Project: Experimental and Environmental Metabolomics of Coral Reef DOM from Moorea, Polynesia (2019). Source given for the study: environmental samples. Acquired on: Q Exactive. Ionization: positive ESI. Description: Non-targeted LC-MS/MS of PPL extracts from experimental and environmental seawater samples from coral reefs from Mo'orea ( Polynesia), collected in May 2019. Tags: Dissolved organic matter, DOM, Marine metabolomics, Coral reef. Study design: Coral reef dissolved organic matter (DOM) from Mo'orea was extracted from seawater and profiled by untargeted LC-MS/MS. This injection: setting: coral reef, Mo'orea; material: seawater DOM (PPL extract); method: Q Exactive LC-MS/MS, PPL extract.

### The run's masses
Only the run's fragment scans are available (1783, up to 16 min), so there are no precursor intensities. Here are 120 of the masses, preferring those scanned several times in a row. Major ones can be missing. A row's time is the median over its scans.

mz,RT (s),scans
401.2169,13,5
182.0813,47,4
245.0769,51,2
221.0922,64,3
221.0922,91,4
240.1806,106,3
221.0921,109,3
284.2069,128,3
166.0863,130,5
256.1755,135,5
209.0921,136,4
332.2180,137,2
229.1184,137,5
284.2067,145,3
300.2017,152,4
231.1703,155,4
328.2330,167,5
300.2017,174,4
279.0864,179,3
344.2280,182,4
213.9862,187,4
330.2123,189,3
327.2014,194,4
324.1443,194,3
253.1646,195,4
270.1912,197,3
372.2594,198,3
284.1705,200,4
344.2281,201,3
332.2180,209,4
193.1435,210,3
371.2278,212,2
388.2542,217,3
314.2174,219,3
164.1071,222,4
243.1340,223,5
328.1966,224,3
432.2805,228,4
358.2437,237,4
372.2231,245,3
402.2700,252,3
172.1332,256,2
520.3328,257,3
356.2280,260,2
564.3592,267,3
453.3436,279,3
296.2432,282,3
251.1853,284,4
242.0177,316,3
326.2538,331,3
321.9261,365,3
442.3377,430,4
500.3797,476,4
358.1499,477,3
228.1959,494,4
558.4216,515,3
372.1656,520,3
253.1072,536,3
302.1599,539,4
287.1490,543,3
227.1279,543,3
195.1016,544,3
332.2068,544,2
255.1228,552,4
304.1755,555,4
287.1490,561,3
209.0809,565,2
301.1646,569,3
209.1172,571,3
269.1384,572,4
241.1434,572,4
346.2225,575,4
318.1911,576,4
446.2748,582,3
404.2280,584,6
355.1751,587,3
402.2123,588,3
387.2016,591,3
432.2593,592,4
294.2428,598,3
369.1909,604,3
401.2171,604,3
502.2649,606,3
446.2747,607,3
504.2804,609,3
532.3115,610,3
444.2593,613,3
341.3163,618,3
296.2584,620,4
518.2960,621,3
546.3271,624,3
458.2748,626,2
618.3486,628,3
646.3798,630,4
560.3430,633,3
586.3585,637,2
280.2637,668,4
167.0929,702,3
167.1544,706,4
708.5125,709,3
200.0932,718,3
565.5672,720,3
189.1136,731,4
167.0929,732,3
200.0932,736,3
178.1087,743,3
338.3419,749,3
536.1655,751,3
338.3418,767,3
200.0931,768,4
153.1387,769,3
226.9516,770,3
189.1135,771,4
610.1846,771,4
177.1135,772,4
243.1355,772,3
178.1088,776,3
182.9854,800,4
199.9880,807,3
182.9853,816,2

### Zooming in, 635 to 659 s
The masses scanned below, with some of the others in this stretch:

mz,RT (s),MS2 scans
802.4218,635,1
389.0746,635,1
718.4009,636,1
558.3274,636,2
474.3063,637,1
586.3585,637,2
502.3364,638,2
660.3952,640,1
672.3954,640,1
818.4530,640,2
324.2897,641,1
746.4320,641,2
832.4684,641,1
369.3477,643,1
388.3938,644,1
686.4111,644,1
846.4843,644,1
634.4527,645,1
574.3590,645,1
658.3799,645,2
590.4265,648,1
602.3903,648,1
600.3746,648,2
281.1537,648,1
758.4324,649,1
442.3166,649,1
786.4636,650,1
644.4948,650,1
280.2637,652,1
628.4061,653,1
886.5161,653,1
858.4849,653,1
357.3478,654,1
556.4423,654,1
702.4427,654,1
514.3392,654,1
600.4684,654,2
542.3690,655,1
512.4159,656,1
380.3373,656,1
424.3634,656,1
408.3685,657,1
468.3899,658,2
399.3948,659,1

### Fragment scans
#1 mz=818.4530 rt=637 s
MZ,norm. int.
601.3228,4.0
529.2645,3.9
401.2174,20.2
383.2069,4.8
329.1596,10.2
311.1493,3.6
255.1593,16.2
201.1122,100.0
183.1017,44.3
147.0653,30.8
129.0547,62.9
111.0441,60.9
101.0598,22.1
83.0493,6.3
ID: [M+NH4]+ of C40H64O16; best candidate, uncertain: O=C1CCCCC(=O)OCCCCOC(=O)CCCCC(=O)OCCCCOC(=O)CCCCC(=O)OCCCCOC(=O)CCCCC(=O)OCCCCO1.
Possible structures for C40H64O16 [M+NH4]+ (probability):
O=C1CCCCC(=O)OCCCCOC(=O)CCCCC(=O)OCCCCOC(=O)CCCCC(=O)OCCCCOC(=O)CCCCC(=O)OCCCCO1 0.61
other 0.39
Peak assignments:
83.0493 C5H7O+
101.0598 C5H9O2+
111.0441 C6H7O2+
129.0547 C6H9O3+
147.0653 C6H11O4+
183.1017 C10H15O3+
201.1122 C10H17O4+
255.1593 C14H23O4+
329.1596 C16H25O7+
383.2069 C20H31O7+
401.2174 C20H33O8+

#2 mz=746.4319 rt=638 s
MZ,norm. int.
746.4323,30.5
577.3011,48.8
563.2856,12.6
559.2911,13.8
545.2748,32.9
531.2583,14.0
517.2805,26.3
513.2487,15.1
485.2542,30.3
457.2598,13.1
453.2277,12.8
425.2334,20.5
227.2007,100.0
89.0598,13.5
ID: By mass alone: 89.0598 C4H9O2+.

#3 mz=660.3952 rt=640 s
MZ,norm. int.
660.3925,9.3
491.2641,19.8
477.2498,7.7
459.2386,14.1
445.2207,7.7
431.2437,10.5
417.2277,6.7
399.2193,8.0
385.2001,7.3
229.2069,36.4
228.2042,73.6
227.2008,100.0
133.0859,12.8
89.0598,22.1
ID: Best ion formula, uncertain: C33H58NO12+. The call may need more than this one scan. Much of the strong signal is not assigned to this ion.

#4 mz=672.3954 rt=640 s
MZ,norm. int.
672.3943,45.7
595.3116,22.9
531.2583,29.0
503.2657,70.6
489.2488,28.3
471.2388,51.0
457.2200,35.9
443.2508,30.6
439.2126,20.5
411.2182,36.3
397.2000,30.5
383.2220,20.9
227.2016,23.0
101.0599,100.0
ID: By mass alone: 101.0599 C5H9O2+.

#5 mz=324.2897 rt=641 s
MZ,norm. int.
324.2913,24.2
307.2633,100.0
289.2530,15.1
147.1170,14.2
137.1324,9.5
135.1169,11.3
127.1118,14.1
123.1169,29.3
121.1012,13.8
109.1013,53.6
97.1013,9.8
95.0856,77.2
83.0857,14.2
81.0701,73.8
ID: The ion is C20H38NO2+.
Peak assignments:
81.0701 C6H9+
83.0857 C6H11+
95.0856 C7H11+
97.1013 C7H13+
109.1013 C8H13+
121.1012 C9H13+
123.1169 C9H15+
127.1118 C8H15O+
135.1169 C10H15+
137.1324 C10H17+
147.1170 C11H15+
289.2530 C20H33O+
307.2633 C20H35O2+
324.2913 C20H38NO2+ (precursor)

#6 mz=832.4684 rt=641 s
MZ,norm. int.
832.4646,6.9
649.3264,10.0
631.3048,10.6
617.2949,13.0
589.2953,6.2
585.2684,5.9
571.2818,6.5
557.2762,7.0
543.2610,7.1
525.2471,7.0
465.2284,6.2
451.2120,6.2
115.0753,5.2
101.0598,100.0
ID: By mass alone: 115.0753 C6H11O2+, 101.0598 C5H9O2+.

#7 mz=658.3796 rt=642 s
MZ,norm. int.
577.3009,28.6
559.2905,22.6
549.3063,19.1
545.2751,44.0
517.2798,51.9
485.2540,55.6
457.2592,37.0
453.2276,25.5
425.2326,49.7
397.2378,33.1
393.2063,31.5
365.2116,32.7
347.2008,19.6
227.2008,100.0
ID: No annotation.

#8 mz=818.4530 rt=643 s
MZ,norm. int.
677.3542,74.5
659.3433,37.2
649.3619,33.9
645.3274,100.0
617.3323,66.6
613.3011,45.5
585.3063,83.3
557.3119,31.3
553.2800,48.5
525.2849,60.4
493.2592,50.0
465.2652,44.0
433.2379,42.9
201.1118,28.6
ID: Best ion formula, uncertain: C40H68NO16+. This scan alone may not settle the call.

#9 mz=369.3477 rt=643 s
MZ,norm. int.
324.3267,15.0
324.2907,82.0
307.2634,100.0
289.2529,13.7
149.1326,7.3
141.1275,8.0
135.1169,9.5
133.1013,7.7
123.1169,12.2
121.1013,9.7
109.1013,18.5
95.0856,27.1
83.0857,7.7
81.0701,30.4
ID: Neutral losses: CH3NO to 324.3267, C2H7N to 324.2907. By mass alone: 149.1326 C11H17+, 141.1275 C9H17O+, 135.1169 C10H15+, 133.1013 C10H13+, 123.1169 C9H15+, 121.1013 C9H13+, 109.1013 C8H13+, 95.0856 C7H11+, 83.0857 C6H11+, 81.0701 C6H9+. Candidate ion formulas, none certain: C22H45N2O2+ 0.37.

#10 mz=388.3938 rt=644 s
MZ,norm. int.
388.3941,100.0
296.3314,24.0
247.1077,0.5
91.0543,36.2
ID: The ion is C27H50N+. Likely class: Benzene and substituted derivatives.
Peak assignments:
91.0543 C7H7+
296.3314 C20H42N+
388.3941 C27H50N+ (precursor)

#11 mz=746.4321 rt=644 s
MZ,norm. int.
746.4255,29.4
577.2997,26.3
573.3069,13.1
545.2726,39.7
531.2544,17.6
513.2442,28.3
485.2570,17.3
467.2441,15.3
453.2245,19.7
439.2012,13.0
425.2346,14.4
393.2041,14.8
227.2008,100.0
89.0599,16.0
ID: By mass alone: 89.0599 C4H9O2+.

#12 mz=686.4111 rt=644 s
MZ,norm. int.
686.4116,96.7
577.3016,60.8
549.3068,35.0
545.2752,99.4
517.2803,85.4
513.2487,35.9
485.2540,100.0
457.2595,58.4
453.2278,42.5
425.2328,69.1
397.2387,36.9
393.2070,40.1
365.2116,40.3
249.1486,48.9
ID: Unknown.

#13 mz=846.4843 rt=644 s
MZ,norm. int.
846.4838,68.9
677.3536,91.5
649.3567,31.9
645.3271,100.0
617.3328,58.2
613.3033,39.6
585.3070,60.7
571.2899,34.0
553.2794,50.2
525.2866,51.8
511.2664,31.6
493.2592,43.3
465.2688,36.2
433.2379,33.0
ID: Unknown.

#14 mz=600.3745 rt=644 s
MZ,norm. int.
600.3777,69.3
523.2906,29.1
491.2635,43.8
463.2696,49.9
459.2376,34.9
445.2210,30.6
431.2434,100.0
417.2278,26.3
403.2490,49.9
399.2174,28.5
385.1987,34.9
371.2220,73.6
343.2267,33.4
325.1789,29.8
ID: Best ion formula, uncertain: C31H54NO10+. The call may need more than this one scan. Much of the strong signal is not assigned to this ion.

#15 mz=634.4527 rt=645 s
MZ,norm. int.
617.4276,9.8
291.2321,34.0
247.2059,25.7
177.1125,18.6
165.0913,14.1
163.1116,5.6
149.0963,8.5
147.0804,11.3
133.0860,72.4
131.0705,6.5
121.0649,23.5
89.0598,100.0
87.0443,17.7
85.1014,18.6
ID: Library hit: Nonoxynol-9; C33H60O10; [M+NH4]+; CCCCCCCCCc1ccc(OCCOCCOCCOCCOCCOCCOCCOCCOCCO)cc1. Compound class: Benzenoids / Phenol ethers.
Peak assignments:
85.1014 C6H13+ (piece *CCCCCC)
87.0443 C4H7O2+
89.0598 C4H9O2+ (piece *CCOCCO)
121.0649 C8H9O+
131.0705 C6H11O3+
133.0860 C6H13O3+ (piece *CCOCCOCCO)
147.0804 C10H11O+
149.0963 C10H13O+
163.1116 C11H15O+
165.0913 C10H13O2+
177.1125 C8H17O4+ (piece *CCOCCOCCOCCO)
247.2059 C17H27O+ (piece *CCOc1ccc(CCCCCCCCC)cc1)
291.2321 C19H31O2+ (piece *CCOCCOc1ccc(CCCCCCCCC)cc1)
617.4276 C33H61O10+

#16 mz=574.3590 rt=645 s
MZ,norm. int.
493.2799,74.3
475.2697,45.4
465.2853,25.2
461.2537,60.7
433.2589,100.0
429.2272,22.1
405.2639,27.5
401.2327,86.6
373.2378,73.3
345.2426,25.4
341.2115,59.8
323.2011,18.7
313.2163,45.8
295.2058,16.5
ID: Unknown.

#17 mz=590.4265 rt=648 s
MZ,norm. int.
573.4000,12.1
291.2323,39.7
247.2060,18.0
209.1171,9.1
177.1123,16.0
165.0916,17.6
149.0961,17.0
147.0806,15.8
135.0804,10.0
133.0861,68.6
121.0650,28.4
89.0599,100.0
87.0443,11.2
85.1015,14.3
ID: [M+NH4]+ of C31H56O9; a weak lead is CCCCCCCCCc1ccc(OCCOCCOCCOCCOCCOCCOCCOCCO)cc1 or something close to it. Likely class: Phenol ethers.
Possible structures for C31H56O9 [M+NH4]+ (probability):
CCCCCCCCCc1ccc(OCCOCCOCCOCCOCCOCCOCCOCCO)cc1 0.30
CCCCCCC(C)(C)c1ccc(OCCOCCOCCOCCOCCOCCOCCOCCO)cc1 0.20
other 0.50
Peak assignments:
85.1015 C6H13+
87.0443 C4H7O2+
121.0650 C8H9O+
135.0804 C9H11O+
147.0806 C10H11O+
149.0961 C10H13O+
165.0916 C10H13O2+
209.1171 C12H17O3+
247.2060 C17H27O+
291.2323 C19H31O2+
573.4000 C31H57O9+

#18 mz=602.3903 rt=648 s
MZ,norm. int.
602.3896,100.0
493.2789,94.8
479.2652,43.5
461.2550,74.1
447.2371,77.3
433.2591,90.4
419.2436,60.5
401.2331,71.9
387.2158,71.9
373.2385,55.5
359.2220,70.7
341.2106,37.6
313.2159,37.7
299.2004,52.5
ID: No annotation.

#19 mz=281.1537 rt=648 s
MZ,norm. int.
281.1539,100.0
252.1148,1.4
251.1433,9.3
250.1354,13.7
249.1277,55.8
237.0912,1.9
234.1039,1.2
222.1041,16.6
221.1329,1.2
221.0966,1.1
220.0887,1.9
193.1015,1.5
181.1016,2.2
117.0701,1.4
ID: The ion is C19H21O2+.
Peak assignments:
222.1041 C16H14O+•
249.1277 C18H17O+
250.1354 C18H18O+•
251.1433 C18H19O+
281.1539 C19H21O2+ (precursor)

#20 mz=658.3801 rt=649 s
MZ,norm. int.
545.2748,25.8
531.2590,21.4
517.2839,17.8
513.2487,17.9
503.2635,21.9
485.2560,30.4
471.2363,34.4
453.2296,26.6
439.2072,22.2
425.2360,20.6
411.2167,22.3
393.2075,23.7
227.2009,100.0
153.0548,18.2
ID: By mass alone: 153.0548 C8H9O3+.

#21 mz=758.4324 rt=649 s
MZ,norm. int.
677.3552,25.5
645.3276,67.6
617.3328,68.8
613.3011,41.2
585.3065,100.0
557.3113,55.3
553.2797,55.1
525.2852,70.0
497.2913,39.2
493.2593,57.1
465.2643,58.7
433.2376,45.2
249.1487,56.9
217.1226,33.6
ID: No confident match or formula.

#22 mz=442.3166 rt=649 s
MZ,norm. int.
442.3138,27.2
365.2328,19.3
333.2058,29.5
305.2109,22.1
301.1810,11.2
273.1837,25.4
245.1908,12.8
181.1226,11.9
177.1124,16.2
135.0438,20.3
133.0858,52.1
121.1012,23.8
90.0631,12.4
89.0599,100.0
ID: Likely formula C24H40O6 ([M+NH4]+, ion C24H44NO6+).
Peak assignments:
121.1012 C9H13+
135.0438 C8H7O2+
181.1226 C11H17O2+
365.2328 C21H33O5+
442.3138 C24H44NO6+ (precursor)

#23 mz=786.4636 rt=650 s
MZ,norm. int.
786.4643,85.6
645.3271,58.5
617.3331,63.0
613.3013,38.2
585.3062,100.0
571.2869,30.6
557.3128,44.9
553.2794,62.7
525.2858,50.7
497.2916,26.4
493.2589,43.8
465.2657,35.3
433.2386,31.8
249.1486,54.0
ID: Not annotated.

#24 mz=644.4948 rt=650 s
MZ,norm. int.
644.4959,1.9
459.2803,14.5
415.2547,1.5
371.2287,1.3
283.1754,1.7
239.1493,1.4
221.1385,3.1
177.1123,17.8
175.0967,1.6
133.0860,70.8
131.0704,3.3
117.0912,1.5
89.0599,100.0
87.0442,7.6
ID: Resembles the [M+NH4]+ spectrum of Polidocanol (CCCCCCCCCCCCOCCOCCOCCOCCOCCOCCOCCOCCOCCO, m/z 600.4681); the precursor differs by +C2H4O. That gives C32H66O11 ([M+NH4]+). Treat the relationship as a lead only.
Peak assignments:
87.0442 C4H7O2+
89.0599 C4H9O2+
117.0912 C6H13O2+
131.0704 C6H11O3+
133.0860 C6H13O3+
175.0967 C8H15O4+
177.1123 C8H17O4+
221.1385 C10H21O5+
239.1493 C10H23O6+
283.1754 C12H27O7+
371.2287 C16H35O9+
415.2547 C18H39O10+
459.2803 C20H43O11+
644.4959 C32H70NO11+ (precursor)

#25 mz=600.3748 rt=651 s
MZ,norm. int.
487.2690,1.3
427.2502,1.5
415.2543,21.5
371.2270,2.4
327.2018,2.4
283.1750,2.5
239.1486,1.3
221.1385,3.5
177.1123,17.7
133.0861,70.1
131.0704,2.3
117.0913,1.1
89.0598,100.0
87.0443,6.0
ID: Best ion formula, uncertain: C31H54NO10+. The call may need more than this one scan.
Peak assignments:
87.0443 C4H7O2+
89.0598 C4H9O2+
133.0861 C6H13O3+
177.1123 C8H17O4+
415.2543 C18H39O10+

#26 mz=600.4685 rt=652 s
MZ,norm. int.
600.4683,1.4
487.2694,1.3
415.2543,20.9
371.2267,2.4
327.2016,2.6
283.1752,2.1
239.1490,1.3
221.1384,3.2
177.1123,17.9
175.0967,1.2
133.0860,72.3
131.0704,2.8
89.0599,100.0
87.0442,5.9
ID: [M+NH4]+ of C30H62O10; probably Polidocanol, CCCCCCCCCCCCOCCOCCOCCOCCOCCOCCOCCOCCOCCO or a near isomer. Likely class: Organooxygen compounds.
Peak assignments:
87.0442 C4H7O2+
89.0599 C4H9O2+
133.0860 C6H13O3+
177.1123 C8H17O4+
415.2543 C18H39O10+
600.4683 C30H66NO10+ (precursor)

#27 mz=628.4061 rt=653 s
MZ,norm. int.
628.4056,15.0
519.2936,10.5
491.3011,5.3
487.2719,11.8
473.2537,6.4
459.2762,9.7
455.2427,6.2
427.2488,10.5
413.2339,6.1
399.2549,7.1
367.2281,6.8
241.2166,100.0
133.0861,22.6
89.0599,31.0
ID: By mass alone: 133.0861 C6H13O3+, 89.0599 C4H9O2+.

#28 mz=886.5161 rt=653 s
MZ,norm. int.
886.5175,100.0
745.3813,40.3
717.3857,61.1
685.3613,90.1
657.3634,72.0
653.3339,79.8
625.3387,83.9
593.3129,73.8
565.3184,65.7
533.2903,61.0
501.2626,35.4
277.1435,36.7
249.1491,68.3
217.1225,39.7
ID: Unknown.

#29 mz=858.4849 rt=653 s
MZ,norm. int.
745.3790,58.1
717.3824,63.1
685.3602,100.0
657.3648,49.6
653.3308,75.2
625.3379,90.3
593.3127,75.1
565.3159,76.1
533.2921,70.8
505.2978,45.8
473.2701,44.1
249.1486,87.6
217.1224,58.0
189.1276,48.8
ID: Not annotated.

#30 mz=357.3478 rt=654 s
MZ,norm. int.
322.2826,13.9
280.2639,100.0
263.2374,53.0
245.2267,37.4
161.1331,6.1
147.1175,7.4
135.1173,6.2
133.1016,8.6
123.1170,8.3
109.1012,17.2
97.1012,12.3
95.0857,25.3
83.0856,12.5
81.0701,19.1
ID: By mass alone: 135.1173 C10H15+, 133.1016 C10H13+, 123.1170 C9H15+, 109.1012 C8H13+, 97.1012 C7H13+, 95.0857 C7H11+, 83.0856 C6H11+, 81.0701 C6H9+. Candidate ion formulas, none certain: C21H45N2O2+ 0.33.

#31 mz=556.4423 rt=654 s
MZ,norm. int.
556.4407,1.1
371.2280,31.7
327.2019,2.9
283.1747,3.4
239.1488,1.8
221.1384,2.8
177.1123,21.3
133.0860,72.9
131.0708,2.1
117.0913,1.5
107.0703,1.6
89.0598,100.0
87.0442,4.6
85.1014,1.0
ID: [M+NH4]+ of C28H58O9; probably Octaethylene glycol monododecyl ether, CCCCCCCCCCCCOCCOCCOCCOCCOCCOCCOCCOCCO or a near isomer. Likely class: Organooxygen compounds.
Peak assignments:
87.0442 C4H7O2+
89.0598 C4H9O2+
133.0860 C6H13O3+
177.1123 C8H17O4+
371.2280 C16H35O9+
556.4407 C28H62NO9+ (precursor)

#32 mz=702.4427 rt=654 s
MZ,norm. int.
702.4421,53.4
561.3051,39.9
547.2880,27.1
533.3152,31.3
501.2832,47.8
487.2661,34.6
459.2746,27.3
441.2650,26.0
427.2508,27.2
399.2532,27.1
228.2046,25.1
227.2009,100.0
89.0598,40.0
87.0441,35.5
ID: By mass alone: 89.0598 C4H9O2+, 87.0441 C4H7O2+.

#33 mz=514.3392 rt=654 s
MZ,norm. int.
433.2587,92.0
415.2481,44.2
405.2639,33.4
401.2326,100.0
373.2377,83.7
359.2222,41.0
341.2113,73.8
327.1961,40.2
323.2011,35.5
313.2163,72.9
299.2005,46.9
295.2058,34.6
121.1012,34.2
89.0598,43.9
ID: By mass alone: 121.1012 C9H13+, 89.0598 C4H9O2+.

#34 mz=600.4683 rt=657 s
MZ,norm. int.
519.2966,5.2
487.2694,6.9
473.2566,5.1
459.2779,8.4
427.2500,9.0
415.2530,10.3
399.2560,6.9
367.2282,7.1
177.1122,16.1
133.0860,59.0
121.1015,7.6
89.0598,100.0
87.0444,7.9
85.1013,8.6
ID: [M+NH4]+ of C30H62O10; a weak lead is Polidocanol, CCCCCCCCCCCCOCCOCCOCCOCCOCCOCCOCCOCCOCCO or something close to it. Likely class: Organooxygen compounds.
Peak assignments:
85.1013 C6H13+
87.0444 C4H7O2+
89.0598 C4H9O2+
121.1015 C9H13+
133.0860 C6H13O3+
177.1122 C8H17O4+
415.2530 C18H39O10+

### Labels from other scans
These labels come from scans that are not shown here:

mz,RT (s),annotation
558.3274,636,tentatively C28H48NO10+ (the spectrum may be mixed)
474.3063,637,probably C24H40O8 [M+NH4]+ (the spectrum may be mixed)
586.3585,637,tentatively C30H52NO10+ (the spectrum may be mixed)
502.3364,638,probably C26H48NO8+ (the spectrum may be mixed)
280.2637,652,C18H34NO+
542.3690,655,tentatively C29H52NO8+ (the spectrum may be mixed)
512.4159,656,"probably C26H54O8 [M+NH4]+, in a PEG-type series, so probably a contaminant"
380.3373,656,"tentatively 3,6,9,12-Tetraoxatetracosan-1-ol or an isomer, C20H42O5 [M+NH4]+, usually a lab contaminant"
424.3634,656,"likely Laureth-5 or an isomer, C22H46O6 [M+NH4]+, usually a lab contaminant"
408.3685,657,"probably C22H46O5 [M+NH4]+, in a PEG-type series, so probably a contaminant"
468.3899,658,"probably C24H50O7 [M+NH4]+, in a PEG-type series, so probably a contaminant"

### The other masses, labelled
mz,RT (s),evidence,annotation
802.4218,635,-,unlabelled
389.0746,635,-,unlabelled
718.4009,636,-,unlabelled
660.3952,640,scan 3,tentatively C33H58NO12+ (the spectrum may be mixed)
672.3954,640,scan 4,unlabelled
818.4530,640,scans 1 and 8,"tentatively O=C1CCCCC(=O)OCCCCOC(=O)CCCCC(=O)OCCCCOC(=O)CCCCC(=O)OCCCCOC(=O)CCCCC(=O)OCCCCO1, C40H64O16 [M+NH4]+, usually a lab contaminant"
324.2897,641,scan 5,C20H38NO2+
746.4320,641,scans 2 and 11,unlabelled
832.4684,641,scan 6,unlabelled
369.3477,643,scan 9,unlabelled
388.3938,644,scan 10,C27H50N+
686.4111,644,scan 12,unlabelled
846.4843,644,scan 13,unlabelled
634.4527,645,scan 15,"putatively Nonoxynol-9, C33H60O10 [M+NH4]+, usually a lab contaminant"
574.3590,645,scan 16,unlabelled
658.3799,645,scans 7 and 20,unlabelled
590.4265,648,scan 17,"tentatively CCCCCCCCCc1ccc(OCCOCCOCCOCCOCCOCCOCCOCCO)cc1 or an isomer, C31H56O9 [M+NH4]+, usually a lab contaminant"
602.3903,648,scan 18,unlabelled
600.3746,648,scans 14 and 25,tentatively C31H54NO10+ (the spectrum may be mixed)
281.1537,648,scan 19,C19H21O2+
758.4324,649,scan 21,unlabelled
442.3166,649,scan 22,probably C24H40O6 [M+NH4]+
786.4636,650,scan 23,unlabelled
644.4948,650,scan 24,"probably C32H66O11 [M+NH4]+, in a PEG-type series, so probably a contaminant"
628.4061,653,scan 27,unlabelled
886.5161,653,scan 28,unlabelled
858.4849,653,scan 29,unlabelled
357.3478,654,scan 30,unlabelled
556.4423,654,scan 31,"likely Octaethylene glycol monododecyl ether or an isomer, C28H58O9 [M+NH4]+, usually a lab contaminant"
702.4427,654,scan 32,unlabelled
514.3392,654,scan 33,unlabelled
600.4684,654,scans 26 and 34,"likely Polidocanol or an isomer, C30H62O10 [M+NH4]+, usually a lab contaminant"
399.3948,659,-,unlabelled